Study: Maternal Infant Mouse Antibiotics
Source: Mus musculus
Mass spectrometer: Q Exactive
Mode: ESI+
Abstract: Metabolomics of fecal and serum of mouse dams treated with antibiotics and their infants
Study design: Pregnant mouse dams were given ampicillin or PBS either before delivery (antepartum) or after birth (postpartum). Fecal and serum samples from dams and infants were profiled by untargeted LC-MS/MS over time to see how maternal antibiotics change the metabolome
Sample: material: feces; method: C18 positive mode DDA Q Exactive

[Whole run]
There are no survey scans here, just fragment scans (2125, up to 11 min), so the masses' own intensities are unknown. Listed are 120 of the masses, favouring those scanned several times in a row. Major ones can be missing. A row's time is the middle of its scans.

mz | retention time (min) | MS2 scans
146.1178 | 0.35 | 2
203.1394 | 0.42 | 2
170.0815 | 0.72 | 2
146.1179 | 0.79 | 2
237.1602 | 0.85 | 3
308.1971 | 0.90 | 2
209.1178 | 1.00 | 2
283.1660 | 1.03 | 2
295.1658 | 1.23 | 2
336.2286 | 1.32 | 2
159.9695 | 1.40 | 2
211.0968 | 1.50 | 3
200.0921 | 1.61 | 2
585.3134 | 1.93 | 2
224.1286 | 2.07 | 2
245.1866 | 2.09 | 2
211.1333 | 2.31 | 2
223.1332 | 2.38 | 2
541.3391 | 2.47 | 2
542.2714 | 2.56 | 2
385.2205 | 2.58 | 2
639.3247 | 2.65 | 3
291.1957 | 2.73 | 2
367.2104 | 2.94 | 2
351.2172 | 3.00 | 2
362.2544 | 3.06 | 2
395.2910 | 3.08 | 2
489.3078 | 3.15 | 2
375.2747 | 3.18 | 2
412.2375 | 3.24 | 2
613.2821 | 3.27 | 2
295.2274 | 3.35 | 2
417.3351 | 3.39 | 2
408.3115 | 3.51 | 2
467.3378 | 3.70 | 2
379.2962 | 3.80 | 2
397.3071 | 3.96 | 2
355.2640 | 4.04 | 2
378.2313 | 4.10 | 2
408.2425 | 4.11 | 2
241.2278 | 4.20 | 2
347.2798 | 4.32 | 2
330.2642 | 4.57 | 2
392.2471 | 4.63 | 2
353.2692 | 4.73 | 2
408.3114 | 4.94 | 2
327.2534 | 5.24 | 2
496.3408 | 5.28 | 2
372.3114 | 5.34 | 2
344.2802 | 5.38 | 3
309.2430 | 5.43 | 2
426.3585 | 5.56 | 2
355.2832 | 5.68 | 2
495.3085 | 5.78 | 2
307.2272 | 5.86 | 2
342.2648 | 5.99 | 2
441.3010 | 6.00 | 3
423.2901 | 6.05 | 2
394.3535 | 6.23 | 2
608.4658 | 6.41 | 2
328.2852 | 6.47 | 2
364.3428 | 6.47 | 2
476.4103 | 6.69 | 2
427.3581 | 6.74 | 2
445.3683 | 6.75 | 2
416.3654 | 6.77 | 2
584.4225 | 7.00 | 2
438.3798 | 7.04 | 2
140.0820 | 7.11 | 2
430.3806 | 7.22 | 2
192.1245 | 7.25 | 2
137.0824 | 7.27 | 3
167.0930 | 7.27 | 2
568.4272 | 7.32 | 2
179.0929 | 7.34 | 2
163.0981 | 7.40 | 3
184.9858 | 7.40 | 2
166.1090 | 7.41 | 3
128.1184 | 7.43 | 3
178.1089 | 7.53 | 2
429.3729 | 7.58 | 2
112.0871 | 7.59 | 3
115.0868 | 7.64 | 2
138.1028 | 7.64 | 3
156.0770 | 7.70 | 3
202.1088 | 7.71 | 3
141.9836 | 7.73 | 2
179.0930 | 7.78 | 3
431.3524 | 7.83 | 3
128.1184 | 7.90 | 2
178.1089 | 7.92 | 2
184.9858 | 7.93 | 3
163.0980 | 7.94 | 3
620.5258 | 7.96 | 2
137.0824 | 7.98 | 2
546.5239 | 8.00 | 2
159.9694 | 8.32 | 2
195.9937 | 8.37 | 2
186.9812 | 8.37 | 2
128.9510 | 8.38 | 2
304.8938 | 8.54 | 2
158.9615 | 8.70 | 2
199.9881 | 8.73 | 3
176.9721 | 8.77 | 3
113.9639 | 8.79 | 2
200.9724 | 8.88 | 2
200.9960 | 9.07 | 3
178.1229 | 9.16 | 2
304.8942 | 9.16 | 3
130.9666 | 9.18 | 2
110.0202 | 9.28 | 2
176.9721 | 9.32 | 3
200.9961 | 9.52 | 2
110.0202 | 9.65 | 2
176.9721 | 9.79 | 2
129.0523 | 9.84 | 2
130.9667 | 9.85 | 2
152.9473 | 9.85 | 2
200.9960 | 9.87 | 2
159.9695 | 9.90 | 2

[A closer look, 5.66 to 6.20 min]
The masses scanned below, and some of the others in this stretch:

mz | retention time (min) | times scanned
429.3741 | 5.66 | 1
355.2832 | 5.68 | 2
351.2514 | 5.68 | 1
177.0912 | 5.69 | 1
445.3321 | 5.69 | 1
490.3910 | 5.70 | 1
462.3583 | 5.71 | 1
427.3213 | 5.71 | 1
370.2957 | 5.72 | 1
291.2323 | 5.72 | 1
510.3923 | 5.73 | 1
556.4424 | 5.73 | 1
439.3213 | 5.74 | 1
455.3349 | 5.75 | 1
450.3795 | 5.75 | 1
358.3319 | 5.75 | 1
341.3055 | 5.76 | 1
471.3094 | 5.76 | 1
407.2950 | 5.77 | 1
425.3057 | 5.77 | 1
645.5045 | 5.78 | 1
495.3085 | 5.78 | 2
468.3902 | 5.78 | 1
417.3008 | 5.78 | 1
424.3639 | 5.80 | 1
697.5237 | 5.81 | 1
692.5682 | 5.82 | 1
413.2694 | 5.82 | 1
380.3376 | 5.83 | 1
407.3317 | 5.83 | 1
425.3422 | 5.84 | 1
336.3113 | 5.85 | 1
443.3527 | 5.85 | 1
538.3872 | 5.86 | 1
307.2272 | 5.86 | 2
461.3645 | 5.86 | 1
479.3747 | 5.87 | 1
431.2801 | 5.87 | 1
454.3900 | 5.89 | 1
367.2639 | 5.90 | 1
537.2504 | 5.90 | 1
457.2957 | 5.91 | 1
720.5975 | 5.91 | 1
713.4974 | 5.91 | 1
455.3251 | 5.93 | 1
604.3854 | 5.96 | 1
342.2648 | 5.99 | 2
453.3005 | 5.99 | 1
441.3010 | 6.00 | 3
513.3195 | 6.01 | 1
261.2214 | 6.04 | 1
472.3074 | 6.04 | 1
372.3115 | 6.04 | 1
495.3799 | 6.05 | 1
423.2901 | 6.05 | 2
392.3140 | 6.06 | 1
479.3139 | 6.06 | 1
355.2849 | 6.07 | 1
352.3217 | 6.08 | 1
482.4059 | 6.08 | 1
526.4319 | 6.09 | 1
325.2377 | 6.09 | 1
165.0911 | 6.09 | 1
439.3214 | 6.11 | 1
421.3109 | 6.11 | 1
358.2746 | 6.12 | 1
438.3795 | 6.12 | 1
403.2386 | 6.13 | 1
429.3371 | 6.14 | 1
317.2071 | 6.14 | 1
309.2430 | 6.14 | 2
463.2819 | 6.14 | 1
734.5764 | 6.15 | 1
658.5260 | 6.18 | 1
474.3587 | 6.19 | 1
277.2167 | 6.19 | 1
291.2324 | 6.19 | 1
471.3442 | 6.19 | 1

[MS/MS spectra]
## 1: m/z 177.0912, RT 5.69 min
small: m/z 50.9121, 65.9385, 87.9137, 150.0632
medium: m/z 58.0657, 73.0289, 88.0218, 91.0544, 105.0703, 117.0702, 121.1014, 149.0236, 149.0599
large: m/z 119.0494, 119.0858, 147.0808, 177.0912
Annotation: Composition C11H13O2+; not identified further. Class: Benzodioxoles.
Chance of each structure for C11H14O3 [M+H-H2O]+:
- 1-(6-methyl-1,3-benzodioxol-5-yl)propan-2-ol, Cc1cc2c(cc1CC(C)O)OCO2, p=16%
- not listed, p=84%
Annotated peaks:
- 73.0289 C3H5O2+
- 91.0544 C7H7+
- 105.0703 C8H9+
- 117.0702 C9H9+
- 119.0494 C8H7O+
- 119.0858 C9H11+
- 147.0808 C10H11O+
- 149.0599 C9H9O2+
- 177.0912 C11H13O2+ precursor

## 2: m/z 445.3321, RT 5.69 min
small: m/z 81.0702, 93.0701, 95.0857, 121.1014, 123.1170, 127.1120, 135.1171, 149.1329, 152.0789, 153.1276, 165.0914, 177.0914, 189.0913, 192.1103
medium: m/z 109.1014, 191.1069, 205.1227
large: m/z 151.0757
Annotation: Composition C28H45O4+; not identified further. Class: Prenol lipids.
Annotated peaks:
- 81.0702 C6H9+
- 95.0857 C7H11+
- 109.1014 C8H13+
- 123.1170 C9H15+
- 135.1171 C10H15+
- 151.0757 C9H11O2+
- 153.1276 C10H17O+
- 165.0914 C10H13O2+
- 177.0914 C11H13O2+
- 191.1069 C12H15O2+
- 205.1227 C13H17O2+

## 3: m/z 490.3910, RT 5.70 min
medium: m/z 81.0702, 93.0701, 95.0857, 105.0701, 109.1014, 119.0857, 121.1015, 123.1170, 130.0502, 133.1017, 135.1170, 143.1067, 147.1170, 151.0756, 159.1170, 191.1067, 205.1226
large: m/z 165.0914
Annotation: Composition C30H52NO4+; not identified further.
Annotated peaks:
- 81.0702 C6H9+
- 93.0701 C7H9+
- 95.0857 C7H11+
- 105.0701 C8H9+
- 109.1014 C8H13+
- 119.0857 C9H11+
- 123.1170 C9H15+
- 133.1017 C10H13+
- 135.1170 C10H15+
- 143.1067 C8H15O2+
- 147.1170 C11H15+
- 151.0756 C9H11O2+
- 159.1170 C12H15+
- 165.0914 C10H13O2+
- 191.1067 C12H15O2+
- 205.1226 C13H17O2+

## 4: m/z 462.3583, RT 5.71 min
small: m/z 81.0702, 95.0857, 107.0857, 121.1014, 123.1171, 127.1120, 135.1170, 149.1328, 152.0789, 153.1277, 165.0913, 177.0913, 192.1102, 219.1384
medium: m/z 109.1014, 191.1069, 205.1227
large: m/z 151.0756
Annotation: C28H48NO4+; most likely C28H44O4 as [M+NH4]+. No structure assigned.
Annotated peaks:
- 81.0702 C6H9+
- 95.0857 C7H11+
- 109.1014 C8H13+
- 123.1171 C9H15+
- 127.1120 C8H15O+
- 135.1170 C10H15+
- 151.0756 C9H11O2+
- 153.1277 C10H17O+
- 177.0913 C11H13O2+
- 191.1069 C12H15O2+
- 205.1227 C13H17O2+

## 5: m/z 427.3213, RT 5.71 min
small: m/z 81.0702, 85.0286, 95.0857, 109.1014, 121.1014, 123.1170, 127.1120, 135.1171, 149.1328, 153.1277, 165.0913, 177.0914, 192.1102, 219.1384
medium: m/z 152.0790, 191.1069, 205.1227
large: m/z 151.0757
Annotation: Appears at about the same time as scan 4, and together they fit one molecule, C28H44O4, as [M+NH4]+ there and [M+H-H2O]+ here. So this ion is probably C28H43O3+.
Annotated peaks:
- 81.0702 C6H9+
- 95.0857 C7H11+
- 109.1014 C8H13+
- 123.1170 C9H15+
- 135.1171 C10H15+
- 149.1328 C11H17+
- 151.0757 C9H11O2+
- 153.1277 C10H17O+
- 165.0913 C10H13O2+
- 177.0914 C11H13O2+
- 191.1069 C12H15O2+
- 205.1227 C13H17O2+

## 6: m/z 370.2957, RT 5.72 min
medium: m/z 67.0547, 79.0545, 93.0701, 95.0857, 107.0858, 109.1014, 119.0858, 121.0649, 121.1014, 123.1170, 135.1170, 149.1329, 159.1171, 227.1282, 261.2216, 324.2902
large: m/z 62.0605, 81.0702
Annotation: Composition C21H40NO4+; not identified further.
Annotated peaks:
- 67.0547 C5H7+
- 79.0545 C6H7+
- 81.0702 C6H9+
- 93.0701 C7H9+
- 95.0857 C7H11+
- 107.0858 C8H11+
- 109.1014 C8H13+
- 119.0858 C9H11+
- 121.0649 C8H9O+
- 123.1170 C9H15+
- 135.1170 C10H15+
- 149.1329 C11H17+
- 159.1171 C12H15+
- 227.1282 C12H19O4+
- 261.2216 C18H29O+
- 324.2902 C20H38NO2+

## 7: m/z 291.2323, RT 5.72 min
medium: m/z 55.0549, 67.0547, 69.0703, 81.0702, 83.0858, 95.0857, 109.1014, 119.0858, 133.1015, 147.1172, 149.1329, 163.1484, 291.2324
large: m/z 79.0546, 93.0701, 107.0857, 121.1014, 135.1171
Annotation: Composition C19H31O2+; not identified further. Class: Fatty Acyls.
Annotated peaks:
- 55.0549 C4H7+
- 67.0547 C5H7+
- 69.0703 C5H9+
- 79.0546 C6H7+
- 81.0702 C6H9+
- 83.0858 C6H11+
- 93.0701 C7H9+
- 95.0857 C7H11+
- 107.0857 C8H11+
- 109.1014 C8H13+
- 119.0858 C9H11+
- 133.1015 C10H13+
- 135.1171 C10H15+
- 147.1172 C11H15+
- 149.1329 C11H17+
- 163.1484 C12H19+
- 291.2324 C19H31O2+ precursor

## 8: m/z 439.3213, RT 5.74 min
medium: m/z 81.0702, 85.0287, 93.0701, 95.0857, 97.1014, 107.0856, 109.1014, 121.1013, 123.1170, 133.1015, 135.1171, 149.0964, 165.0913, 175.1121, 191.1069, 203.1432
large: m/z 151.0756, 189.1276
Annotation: Composition C29H43O3+; not identified further.
Annotated peaks:
- 81.0702 C6H9+
- 85.0287 C4H5O2+
- 93.0701 C7H9+
- 95.0857 C7H11+
- 97.1014 C7H13+
- 107.0856 C8H11+
- 109.1014 C8H13+
- 123.1170 C9H15+
- 133.1015 C10H13+
- 135.1171 C10H15+
- 149.0964 C10H13O+
- 151.0756 C9H11O2+
- 165.0913 C10H13O2+
- 175.1121 C12H15O+
- 189.1276 C13H17O+
- 191.1069 C12H15O2+
- 203.1432 C14H19O+

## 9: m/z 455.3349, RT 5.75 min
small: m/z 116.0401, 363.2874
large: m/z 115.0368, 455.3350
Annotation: C24H48NaO6+; most likely C24H48O6 as [M+Na]+. No structure assigned.
Annotated peaks:
- 115.0368 C3H8NaO3+
- 363.2874 C21H40NaO3+
- 455.3350 C24H48NaO6+ precursor

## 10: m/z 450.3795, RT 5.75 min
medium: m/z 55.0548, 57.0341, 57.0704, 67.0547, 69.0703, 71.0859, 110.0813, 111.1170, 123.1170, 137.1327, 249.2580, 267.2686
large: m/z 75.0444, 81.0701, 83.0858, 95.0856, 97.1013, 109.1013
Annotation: Elutes with scan 9, and the two masses fit one molecule, C24H48O6, as [M+Na]+ there and [M+NH4]+ here. That would make the ion C24H52NO6+.
Annotated peaks:
- 55.0548 C4H7+
- 57.0341 C3H5O+
- 57.0704 C4H9+
- 67.0547 C5H7+
- 69.0703 C5H9+
- 71.0859 C5H11+
- 75.0444 C3H7O2+
- 81.0701 C6H9+
- 83.0858 C6H11+
- 95.0856 C7H11+
- 97.1013 C7H13+
- 109.1013 C8H13+
- 111.1170 C8H15+
- 123.1170 C9H15+
- 137.1327 C10H17+

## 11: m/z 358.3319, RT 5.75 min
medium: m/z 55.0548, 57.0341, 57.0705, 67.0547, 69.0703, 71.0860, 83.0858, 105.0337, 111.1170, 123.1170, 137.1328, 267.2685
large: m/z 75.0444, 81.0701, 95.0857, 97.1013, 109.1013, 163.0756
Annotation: Composition C21H44NO3+; not identified further.
Annotated peaks:
- 55.0548 C4H7+
- 57.0341 C3H5O+
- 57.0705 C4H9+
- 67.0547 C5H7+
- 69.0703 C5H9+
- 71.0860 C5H11+
- 75.0444 C3H7O2+
- 81.0701 C6H9+
- 83.0858 C6H11+
- 95.0857 C7H11+
- 97.1013 C7H13+
- 109.1013 C8H13+
- 111.1170 C8H15+
- 123.1170 C9H15+
- 137.1328 C10H17+
- 267.2685 C18H35O+

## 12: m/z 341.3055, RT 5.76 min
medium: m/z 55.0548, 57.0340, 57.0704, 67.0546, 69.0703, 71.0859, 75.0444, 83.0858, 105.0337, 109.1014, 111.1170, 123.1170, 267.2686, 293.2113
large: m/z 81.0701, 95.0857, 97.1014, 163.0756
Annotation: Composition C21H41O3+; not identified further.
Annotated peaks:
- 55.0548 C4H7+
- 57.0340 C3H5O+
- 57.0704 C4H9+
- 67.0546 C5H7+
- 69.0703 C5H9+
- 71.0859 C5H11+
- 75.0444 C3H7O2+
- 81.0701 C6H9+
- 83.0858 C6H11+
- 95.0857 C7H11+
- 97.1014 C7H13+
- 109.1014 C8H13+
- 111.1170 C8H15+
- 123.1170 C9H15+
- 267.2686 C18H35O+

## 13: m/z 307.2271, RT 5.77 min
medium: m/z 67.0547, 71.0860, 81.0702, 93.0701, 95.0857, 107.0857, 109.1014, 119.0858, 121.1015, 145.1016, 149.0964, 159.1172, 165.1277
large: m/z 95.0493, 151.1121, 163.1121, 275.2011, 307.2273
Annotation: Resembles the [M+H-H2O]+ spectrum of FA 18:3;O2 (m/z 293.2111); the precursor differs by +CH2. (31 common, 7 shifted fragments) That gives C19H31O3+. Reads as one more CH2 (methylated form or homolog). The scaffold is a hypothesis.
Annotated peaks:
- 67.0547 C5H7+
- 71.0860 C5H11+
- 81.0702 C6H9+
- 93.0701 C7H9+
- 95.0493 C6H7O+
- 95.0857 C7H11+
- 107.0857 C8H11+
- 109.1014 C8H13+
- 119.0858 C9H11+
- 145.1016 C11H13+
- 149.0964 C10H13O+
- 151.1121 C10H15O+
- 159.1172 C12H15+
- 163.1121 C11H15O+
- 165.1277 C11H17O+
- 275.2011 C18H27O2+
- 307.2273 C19H31O3+ precursor

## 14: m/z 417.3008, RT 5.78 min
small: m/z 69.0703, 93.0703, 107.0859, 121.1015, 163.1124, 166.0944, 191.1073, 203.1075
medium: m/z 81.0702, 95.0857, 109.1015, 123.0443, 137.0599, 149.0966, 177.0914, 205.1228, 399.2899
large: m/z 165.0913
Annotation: Composition C26H41O4+; not identified further.
Annotated peaks:
- 69.0703 C5H9+
- 81.0702 C6H9+
- 93.0703 C7H9+
- 95.0857 C7H11+
- 107.0859 C8H11+
- 109.1015 C8H13+
- 123.0443 C7H7O2+
- 137.0599 C8H9O2+
- 149.0966 C10H13O+
- 163.1124 C11H15O+
- 165.0913 C10H13O2+
- 177.0914 C11H13O2+
- 191.1073 C12H15O2+
- 203.1075 C13H15O2+
- 205.1228 C13H17O2+
- 399.2899 C26H39O3+

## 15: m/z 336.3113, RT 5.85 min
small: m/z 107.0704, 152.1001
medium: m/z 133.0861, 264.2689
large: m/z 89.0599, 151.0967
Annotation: Composition C18H42NO4+; not identified further. Class: Organooxygen compounds.
Annotated peaks:
- 151.0967 C6H15O4+
- 264.2689 C18H34N+

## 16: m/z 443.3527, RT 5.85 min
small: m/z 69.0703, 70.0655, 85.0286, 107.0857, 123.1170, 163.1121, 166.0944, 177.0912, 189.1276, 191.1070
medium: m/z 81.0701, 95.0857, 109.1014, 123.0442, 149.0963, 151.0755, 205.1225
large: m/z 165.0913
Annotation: Composition C29H47O3+; not identified further.
Annotated peaks:
- 69.0703 C5H9+
- 81.0701 C6H9+
- 85.0286 C4H5O2+
- 95.0857 C7H11+
- 107.0857 C8H11+
- 109.1014 C8H13+
- 123.0442 C7H7O2+
- 123.1170 C9H15+
- 149.0963 C10H13O+
- 151.0755 C9H11O2+
- 163.1121 C11H15O+
- 165.0913 C10H13O2+
- 177.0912 C11H13O2+
- 189.1276 C13H17O+
- 191.1070 C12H15O2+
- 205.1225 C13H17O2+

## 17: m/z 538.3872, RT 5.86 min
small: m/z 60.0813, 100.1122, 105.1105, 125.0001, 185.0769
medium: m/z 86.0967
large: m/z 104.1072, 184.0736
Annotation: Level 3: LPC 19:0 | C27H56NO7P | [M+H]+.
Annotated peaks:
- 60.0813 C3H10N+
- 86.0967 C5H12N+
- 100.1122 C6H14N+
- 104.1072 C5H14NO+
- 125.0001 C2H6O4P+
- 184.0736 C5H15NO4P+

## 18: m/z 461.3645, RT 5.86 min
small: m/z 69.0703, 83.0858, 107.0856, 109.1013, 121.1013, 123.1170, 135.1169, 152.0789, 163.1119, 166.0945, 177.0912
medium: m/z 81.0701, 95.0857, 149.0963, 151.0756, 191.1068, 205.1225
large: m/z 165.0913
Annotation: [M+H]+ of C29H48O4; a weak lead is 13'-carboxy-alpha-tocopherol, Cc1c(C)c2c(c(C)c1O)CCC(C)(CCCC(C)CCCC(C)CCCC(C)C(=O)O)O2 or something close to it.
Chance of each structure for C29H48O4 [M+H]+:
- 13'-carboxy-alpha-tocopherol, Cc1c(C)c2c(c(C)c1O)CCC(C)(CCCC(C)CCCC(C)CCCC(C)C(=O)O)O2, p=48%
- not listed, p=52%
Annotated peaks:
- 69.0703 C5H9+
- 81.0701 C6H9+
- 95.0857 C7H11+
- 109.1013 C8H13+
- 123.1170 C9H15+
- 149.0963 C10H13O+
- 151.0756 C9H11O2+
- 163.1119 C11H15O+
- 165.0913 C10H13O2+
- 177.0912 C11H13O2+
- 191.1068 C12H15O2+
- 205.1225 C13H17O2+

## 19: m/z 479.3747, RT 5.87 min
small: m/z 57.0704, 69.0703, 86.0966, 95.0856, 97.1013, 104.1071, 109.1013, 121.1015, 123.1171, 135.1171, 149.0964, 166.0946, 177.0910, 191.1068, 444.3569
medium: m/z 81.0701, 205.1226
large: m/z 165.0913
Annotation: C29H51O5+; most likely C29H50O5 as [M+H]+. No structure assigned.
Annotated peaks:
- 69.0703 C5H9+
- 81.0701 C6H9+
- 95.0856 C7H11+
- 97.1013 C7H13+
- 109.1013 C8H13+
- 123.1171 C9H15+
- 149.0964 C10H13O+
- 165.0913 C10H13O2+
- 177.0910 C11H13O2+
- 191.1068 C12H15O2+
- 205.1226 C13H17O2+

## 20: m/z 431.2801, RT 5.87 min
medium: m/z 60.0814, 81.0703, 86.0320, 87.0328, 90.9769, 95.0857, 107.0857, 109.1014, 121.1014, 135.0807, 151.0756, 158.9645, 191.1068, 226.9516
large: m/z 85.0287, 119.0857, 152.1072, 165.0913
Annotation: Composition C26H39O5+; not identified further. Another ion of the same compound would help confirm this.
Annotated peaks:
- 81.0703 C6H9+
- 85.0287 C4H5O2+
- 95.0857 C7H11+
- 107.0857 C8H11+
- 109.1014 C8H13+
- 119.0857 C9H11+
- 135.0807 C9H11O+
- 151.0756 C9H11O2+
- 165.0913 C10H13O2+
- 191.1068 C12H15O2+

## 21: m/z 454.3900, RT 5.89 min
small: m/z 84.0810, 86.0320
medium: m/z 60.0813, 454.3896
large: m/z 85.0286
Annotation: Level 3: CAR 20:1 | C27H51NO4 | [M+H]+. Double-bond position and branching are not determined.
Annotated peaks:
- 60.0813 C3H10N+
- 84.0810 C5H10N+
- 85.0286 C4H5O2+
- 454.3896 C27H52NO4+ precursor

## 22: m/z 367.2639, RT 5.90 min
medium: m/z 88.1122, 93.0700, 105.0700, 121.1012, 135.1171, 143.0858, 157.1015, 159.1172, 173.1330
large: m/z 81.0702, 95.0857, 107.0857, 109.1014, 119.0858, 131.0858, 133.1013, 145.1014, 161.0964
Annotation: Composition C25H35O2+; not identified further. Class: Prenol lipids.
Chance of each structure:
- CC(C=O)=CC=CC=C(C)C=CC=C(C)C=CC1C(C)=CC(O)CC1(C)C as [M+H]+, p=19%
- CC(C=O)=CC=CC=C(C)C=CC=C(C)C=CC1(O)C(C)(C)CCCC1(C)O as [M+H-H2O]+, p=8%
- not listed, p=73%
Annotated peaks:
- 81.0702 C6H9+
- 93.0700 C7H9+
- 95.0857 C7H11+
- 105.0700 C8H9+
- 107.0857 C8H11+
- 109.1014 C8H13+
- 119.0858 C9H11+
- 131.0858 C10H11+
- 133.1013 C10H13+
- 135.1171 C10H15+
- 143.0858 C11H11+
- 145.1014 C11H13+
- 157.1015 C12H13+
- 159.1172 C12H15+
- 161.0964 C11H13O+
- 173.1330 C13H17+

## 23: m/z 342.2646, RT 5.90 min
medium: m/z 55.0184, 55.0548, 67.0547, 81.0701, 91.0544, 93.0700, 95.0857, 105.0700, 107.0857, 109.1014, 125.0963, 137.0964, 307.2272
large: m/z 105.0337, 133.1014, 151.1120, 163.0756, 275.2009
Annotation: Composition C19H36NO4+; not identified further.
Annotated peaks:
- 55.0184 C3H3O+
- 55.0548 C4H7+
- 67.0547 C5H7+
- 81.0701 C6H9+
- 91.0544 C7H7+
- 93.0700 C7H9+
- 95.0857 C7H11+
- 105.0337 C7H5O+
- 105.0700 C8H9+
- 107.0857 C8H11+
- 109.1014 C8H13+
- 125.0963 C8H13O+
- 133.1014 C10H13+
- 137.0964 C9H13O+
- 151.1120 C10H15O+
- 163.0756 C10H11O2+
- 275.2009 C18H27O2+
- 307.2272 C19H31O3+

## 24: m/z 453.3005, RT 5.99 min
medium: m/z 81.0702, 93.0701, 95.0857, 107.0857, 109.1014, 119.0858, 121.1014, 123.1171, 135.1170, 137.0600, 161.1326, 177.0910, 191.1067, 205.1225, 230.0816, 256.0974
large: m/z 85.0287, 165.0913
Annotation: Ion formula probably C29H41O4+.
Chance of each structure for C29H40O4 [M+H]+:
- dihydrocelastrol, Cc1c(O)c(O)cc2c1CC=C1C2(C)CCC2(C)C3CC(C)(C(=O)O)CCC3(C)CCC12C, p=48%
- not listed, p=52%
Annotated peaks:
- 81.0702 C6H9+
- 85.0287 C4H5O2+
- 93.0701 C7H9+
- 95.0857 C7H11+
- 107.0857 C8H11+
- 109.1014 C8H13+
- 119.0858 C9H11+
- 123.1171 C9H15+
- 135.1170 C10H15+
- 137.0600 C8H9O2+
- 161.1326 C12H17+
- 165.0913 C10H13O2+
- 177.0910 C11H13O2+
- 191.1067 C12H15O2+
- 205.1225 C13H17O2+

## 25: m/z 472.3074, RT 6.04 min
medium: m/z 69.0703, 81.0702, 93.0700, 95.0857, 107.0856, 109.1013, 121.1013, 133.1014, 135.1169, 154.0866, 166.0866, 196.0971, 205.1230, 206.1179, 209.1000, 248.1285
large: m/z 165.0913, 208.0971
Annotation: C28H42NO5+; most likely C28H41NO5 as [M+H]+. No structure assigned. A better scan would help confirm this.
Annotated peaks:
- 69.0703 C5H9+
- 81.0702 C6H9+
- 93.0700 C7H9+
- 95.0857 C7H11+
- 107.0856 C8H11+
- 109.1013 C8H13+
- 133.1014 C10H13+
- 135.1169 C10H15+
- 154.0866 C8H12NO2+
- 165.0913 C10H13O2+
- 166.0866 C9H12NO2+
- 196.0971 C10H14NO3+
- 205.1230 C13H17O2+
- 206.1179 C12H16NO2+
- 208.0971 C11H14NO3+
- 248.1285 C14H18NO3+

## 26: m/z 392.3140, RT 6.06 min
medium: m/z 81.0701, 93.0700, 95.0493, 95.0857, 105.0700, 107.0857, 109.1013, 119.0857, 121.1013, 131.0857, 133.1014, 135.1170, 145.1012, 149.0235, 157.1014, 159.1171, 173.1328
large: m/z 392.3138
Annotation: A weak lead: Cer 22:1;O2, C22H43NO3, [M+Na]+. Another ion of the same compound would help confirm this.
Annotated peaks:
- 81.0701 C6H9+
- 93.0700 C7H9+
- 95.0493 C6H7O+
- 95.0857 C7H11+
- 105.0700 C8H9+
- 107.0857 C8H11+
- 109.1013 C8H13+
- 119.0857 C9H11+
- 131.0857 C10H11+
- 133.1014 C10H13+
- 135.1170 C10H15+
- 145.1012 C11H13+
- 157.1014 C12H13+
- 159.1171 C12H15+
- 173.1328 C13H17+
- 392.3138 C22H43NNaO3+ precursor

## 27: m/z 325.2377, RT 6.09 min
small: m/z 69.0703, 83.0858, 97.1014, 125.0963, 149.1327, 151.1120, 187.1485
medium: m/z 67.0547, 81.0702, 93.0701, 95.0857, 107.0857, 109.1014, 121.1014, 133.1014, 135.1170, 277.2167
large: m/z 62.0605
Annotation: Composition C19H33O4+; not identified further.
Annotated peaks:
- 67.0547 C5H7+
- 69.0703 C5H9+
- 81.0702 C6H9+
- 83.0858 C6H11+
- 93.0701 C7H9+
- 95.0857 C7H11+
- 97.1014 C7H13+
- 107.0857 C8H11+
- 109.1014 C8H13+
- 125.0963 C8H13O+
- 133.1014 C10H13+
- 135.1170 C10H15+
- 149.1327 C11H17+
- 151.1120 C10H15O+
- 277.2167 C18H29O2+

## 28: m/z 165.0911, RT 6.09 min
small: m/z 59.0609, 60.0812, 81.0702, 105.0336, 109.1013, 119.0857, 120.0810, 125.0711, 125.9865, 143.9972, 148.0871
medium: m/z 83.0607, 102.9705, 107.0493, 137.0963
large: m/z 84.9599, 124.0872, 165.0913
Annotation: C10H13O2+; most likely C10H12O2 as [M+H]+. No structure assigned.

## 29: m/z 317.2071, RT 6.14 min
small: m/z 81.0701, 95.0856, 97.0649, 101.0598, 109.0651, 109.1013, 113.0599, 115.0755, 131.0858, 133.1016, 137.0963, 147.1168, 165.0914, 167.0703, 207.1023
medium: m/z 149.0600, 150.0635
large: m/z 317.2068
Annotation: Formula candidates: C15H29N2O5+ 0.55. The first would be C15H28N2O5 as [M+H]+. If C15H29N2O5+: assigned ions: 207.1023 C12H15O3+, 167.0703 C9H11O3+, 165.0914 C10H13O2+, 149.0600 C9H9O2+, 147.1168 C11H15+, 137.0963 C9H13O+, 133.1016 C10H13+, 131.0858 C10H11+, 115.0755 C6H11O2+, 113.0599 C6H9O2+, 109.1013 C8H13+, 109.0651 C7H9O+, 101.0598 C5H9O2+, 97.0649 C6H9O+, 95.0856 C7H11+, 81.0701 C6H9+.

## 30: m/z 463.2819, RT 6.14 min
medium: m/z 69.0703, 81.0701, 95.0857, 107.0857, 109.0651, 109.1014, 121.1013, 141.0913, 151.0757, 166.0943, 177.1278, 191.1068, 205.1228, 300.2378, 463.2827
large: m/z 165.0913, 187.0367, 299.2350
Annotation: Ion formula probably C28H40NaO4+.
Annotated peaks:
- 69.0703 C5H9+
- 81.0701 C6H9+
- 95.0857 C7H11+
- 107.0857 C8H11+
- 109.0651 C7H9O+
- 109.1014 C8H13+
- 141.0913 C8H13O2+
- 151.0757 C9H11O2+
- 165.0913 C10H13O2+
- 177.1278 C12H17O+
- 187.0367 C9H8NaO3+
- 191.1068 C12H15O2+
- 205.1228 C13H17O2+
- 299.2350 C19H32NaO+
- 463.2827 C28H40NaO4+ precursor

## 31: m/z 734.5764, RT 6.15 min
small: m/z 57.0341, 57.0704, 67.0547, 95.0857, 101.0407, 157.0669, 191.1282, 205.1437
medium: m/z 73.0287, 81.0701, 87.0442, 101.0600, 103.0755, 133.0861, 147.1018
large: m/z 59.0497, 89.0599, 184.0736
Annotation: Small ions: 147.1018 C7H15O3+, 133.0861 C6H13O3+, 103.0755 C5H11O2+, 101.0600 C5H9O2+, 95.0857 C7H11+, 89.0599 C4H9O2+, 87.0442 C4H7O2+, 81.0701 C6H9+, 73.0287 C3H5O2+, 67.0547 C5H7+, 59.0497 C3H7O+, 57.0704 C4H9+, 57.0341 C3H5O+.

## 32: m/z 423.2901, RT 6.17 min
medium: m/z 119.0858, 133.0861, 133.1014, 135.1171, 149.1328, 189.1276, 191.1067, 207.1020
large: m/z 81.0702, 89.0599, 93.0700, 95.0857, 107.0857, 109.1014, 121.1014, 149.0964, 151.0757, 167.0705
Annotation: Ion formula probably C28H39O3+.
Annotated peaks:
- 81.0702 C6H9+
- 93.0700 C7H9+
- 95.0857 C7H11+
- 107.0857 C8H11+
- 109.1014 C8H13+
- 119.0858 C9H11+
- 133.1014 C10H13+
- 135.1171 C10H15+
- 149.0964 C10H13O+
- 149.1328 C11H17+
- 151.0757 C9H11O2+
- 167.0705 C9H11O3+
- 189.1276 C13H17O+
- 191.1067 C12H15O2+
- 207.1020 C12H15O3+

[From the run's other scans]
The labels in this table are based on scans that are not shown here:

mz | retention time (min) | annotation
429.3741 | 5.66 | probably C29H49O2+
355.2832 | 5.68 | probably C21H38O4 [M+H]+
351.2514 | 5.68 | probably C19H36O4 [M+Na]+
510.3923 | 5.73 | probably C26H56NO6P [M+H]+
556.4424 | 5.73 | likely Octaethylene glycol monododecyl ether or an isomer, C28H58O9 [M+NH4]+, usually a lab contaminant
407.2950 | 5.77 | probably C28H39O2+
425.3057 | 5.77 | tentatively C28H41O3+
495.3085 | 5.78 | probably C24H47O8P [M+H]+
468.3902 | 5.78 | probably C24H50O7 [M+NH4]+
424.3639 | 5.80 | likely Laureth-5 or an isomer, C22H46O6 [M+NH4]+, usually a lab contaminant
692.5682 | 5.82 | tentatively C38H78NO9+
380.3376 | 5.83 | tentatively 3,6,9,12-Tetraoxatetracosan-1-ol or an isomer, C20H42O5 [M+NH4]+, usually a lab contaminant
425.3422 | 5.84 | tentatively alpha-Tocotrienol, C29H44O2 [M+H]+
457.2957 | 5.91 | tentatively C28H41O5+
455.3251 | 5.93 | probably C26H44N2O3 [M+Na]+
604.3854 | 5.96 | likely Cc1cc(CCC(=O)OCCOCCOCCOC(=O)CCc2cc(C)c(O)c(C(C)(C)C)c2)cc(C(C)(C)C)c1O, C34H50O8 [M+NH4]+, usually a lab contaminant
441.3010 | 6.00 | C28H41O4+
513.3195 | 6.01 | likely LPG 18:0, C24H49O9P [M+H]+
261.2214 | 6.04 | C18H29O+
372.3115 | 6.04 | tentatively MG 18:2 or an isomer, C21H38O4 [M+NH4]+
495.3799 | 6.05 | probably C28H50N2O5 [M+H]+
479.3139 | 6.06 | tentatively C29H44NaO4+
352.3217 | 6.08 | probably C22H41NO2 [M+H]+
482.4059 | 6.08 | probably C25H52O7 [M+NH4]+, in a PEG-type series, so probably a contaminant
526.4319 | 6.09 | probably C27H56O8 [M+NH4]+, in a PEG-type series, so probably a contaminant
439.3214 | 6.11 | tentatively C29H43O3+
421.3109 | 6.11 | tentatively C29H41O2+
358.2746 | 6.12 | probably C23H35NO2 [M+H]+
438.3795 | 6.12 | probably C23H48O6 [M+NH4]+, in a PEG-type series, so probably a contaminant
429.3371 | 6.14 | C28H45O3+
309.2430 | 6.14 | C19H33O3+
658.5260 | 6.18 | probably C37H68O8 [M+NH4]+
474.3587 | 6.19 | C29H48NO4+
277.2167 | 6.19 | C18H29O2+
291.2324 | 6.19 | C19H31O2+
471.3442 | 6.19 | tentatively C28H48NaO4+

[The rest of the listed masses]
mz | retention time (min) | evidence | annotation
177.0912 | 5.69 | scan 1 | C11H13O2+
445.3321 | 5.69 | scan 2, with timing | probably [M+H]+ of the molecule that gives 462.3583 (C28H44O4)
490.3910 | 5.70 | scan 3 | C30H52NO4+
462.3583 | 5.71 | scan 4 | probably C28H44O4 [M+NH4]+
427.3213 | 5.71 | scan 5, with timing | probably [M+H-H2O]+ of the molecule that gives 462.3583 (C28H44O4)
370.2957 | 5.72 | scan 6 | C21H40NO4+
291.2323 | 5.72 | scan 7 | C19H31O2+
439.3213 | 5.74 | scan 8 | C29H43O3+
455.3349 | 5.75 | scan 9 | probably C24H48O6 [M+Na]+
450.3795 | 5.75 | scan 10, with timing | probably [M+NH4]+ of the molecule that gives 455.3349 (C24H48O6)
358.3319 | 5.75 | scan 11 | C21H44NO3+
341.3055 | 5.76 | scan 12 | C21H41O3+
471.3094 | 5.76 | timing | probably [M+K]+ of the molecule that gives 455.3349 (C24H48O6)
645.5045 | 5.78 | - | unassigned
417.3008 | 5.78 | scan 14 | C26H41O4+
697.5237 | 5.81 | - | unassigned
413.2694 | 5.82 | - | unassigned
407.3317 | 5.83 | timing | probably [M+H-H2O]+ of the molecule that gives 425.3422 (tentatively alpha-Tocotrienol)
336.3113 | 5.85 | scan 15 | C18H42NO4+
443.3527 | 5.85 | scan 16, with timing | probably [M+H-H2O]+ of the molecule that gives 461.3645 (tentatively 13'-carboxy-alpha-tocopherol or an isomer)
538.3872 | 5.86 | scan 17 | LPC 19:0, C27H56NO7P [M+H]+
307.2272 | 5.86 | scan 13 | C19H31O3+
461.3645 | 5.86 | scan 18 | tentatively 13'-carboxy-alpha-tocopherol or an isomer, C29H48O4 [M+H]+
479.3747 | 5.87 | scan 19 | probably C29H50O5 [M+H]+
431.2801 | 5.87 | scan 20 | probably C26H39O5+
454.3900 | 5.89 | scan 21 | CAR 20:1, C27H51NO4 [M+H]+
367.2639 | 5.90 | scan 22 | C25H35O2+
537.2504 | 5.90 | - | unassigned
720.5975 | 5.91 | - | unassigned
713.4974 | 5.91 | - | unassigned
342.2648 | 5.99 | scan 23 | C19H36NO4+
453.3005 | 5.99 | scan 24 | tentatively C29H41O4+
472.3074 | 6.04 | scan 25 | probably C28H41NO5 [M+H]+
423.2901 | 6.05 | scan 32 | tentatively C28H39O3+
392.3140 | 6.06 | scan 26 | tentatively Cer 22:1;O2, C22H43NO3 [M+Na]+
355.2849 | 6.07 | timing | probably [M+H]+ of the molecule that gives 372.3115 (tentatively MG 18:2 or an isomer)
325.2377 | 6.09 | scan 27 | C19H33O4+
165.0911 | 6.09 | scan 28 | probably C10H12O2 [M+H]+
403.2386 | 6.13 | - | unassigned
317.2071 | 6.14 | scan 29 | unassigned
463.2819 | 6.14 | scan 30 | tentatively C28H40NaO4+
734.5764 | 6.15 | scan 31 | unassigned

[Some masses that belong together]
- At 5.71 min, 3 masses probably come from one molecule, C28H44O4: 462.3583 [M+NH4]+, 445.3321 [M+H]+ and 427.3213 [M+H-H2O]+.
- At 5.75 min, 3 masses probably come from one molecule, C24H48O6: 455.3349 [M+Na]+, 450.3795 [M+NH4]+ and 471.3094 [M+K]+.
- At 5.84 min, 2 masses probably come from one molecule, tentatively alpha-Tocotrienol (C29H44O2): 425.3422 [M+H]+ and 407.3317 [M+H-H2O]+.
- At 5.86 min, 2 masses probably come from one molecule, tentatively 13'-carboxy-alpha-tocopherol or an isomer (C29H48O4): 461.3645 [M+H]+ and 443.3527 [M+H-H2O]+.
- At 6.04 min, 2 masses probably come from one molecule, tentatively MG 18:2 or an isomer (C21H38O4): 372.3115 [M+NH4]+ and 355.2849 [M+H]+.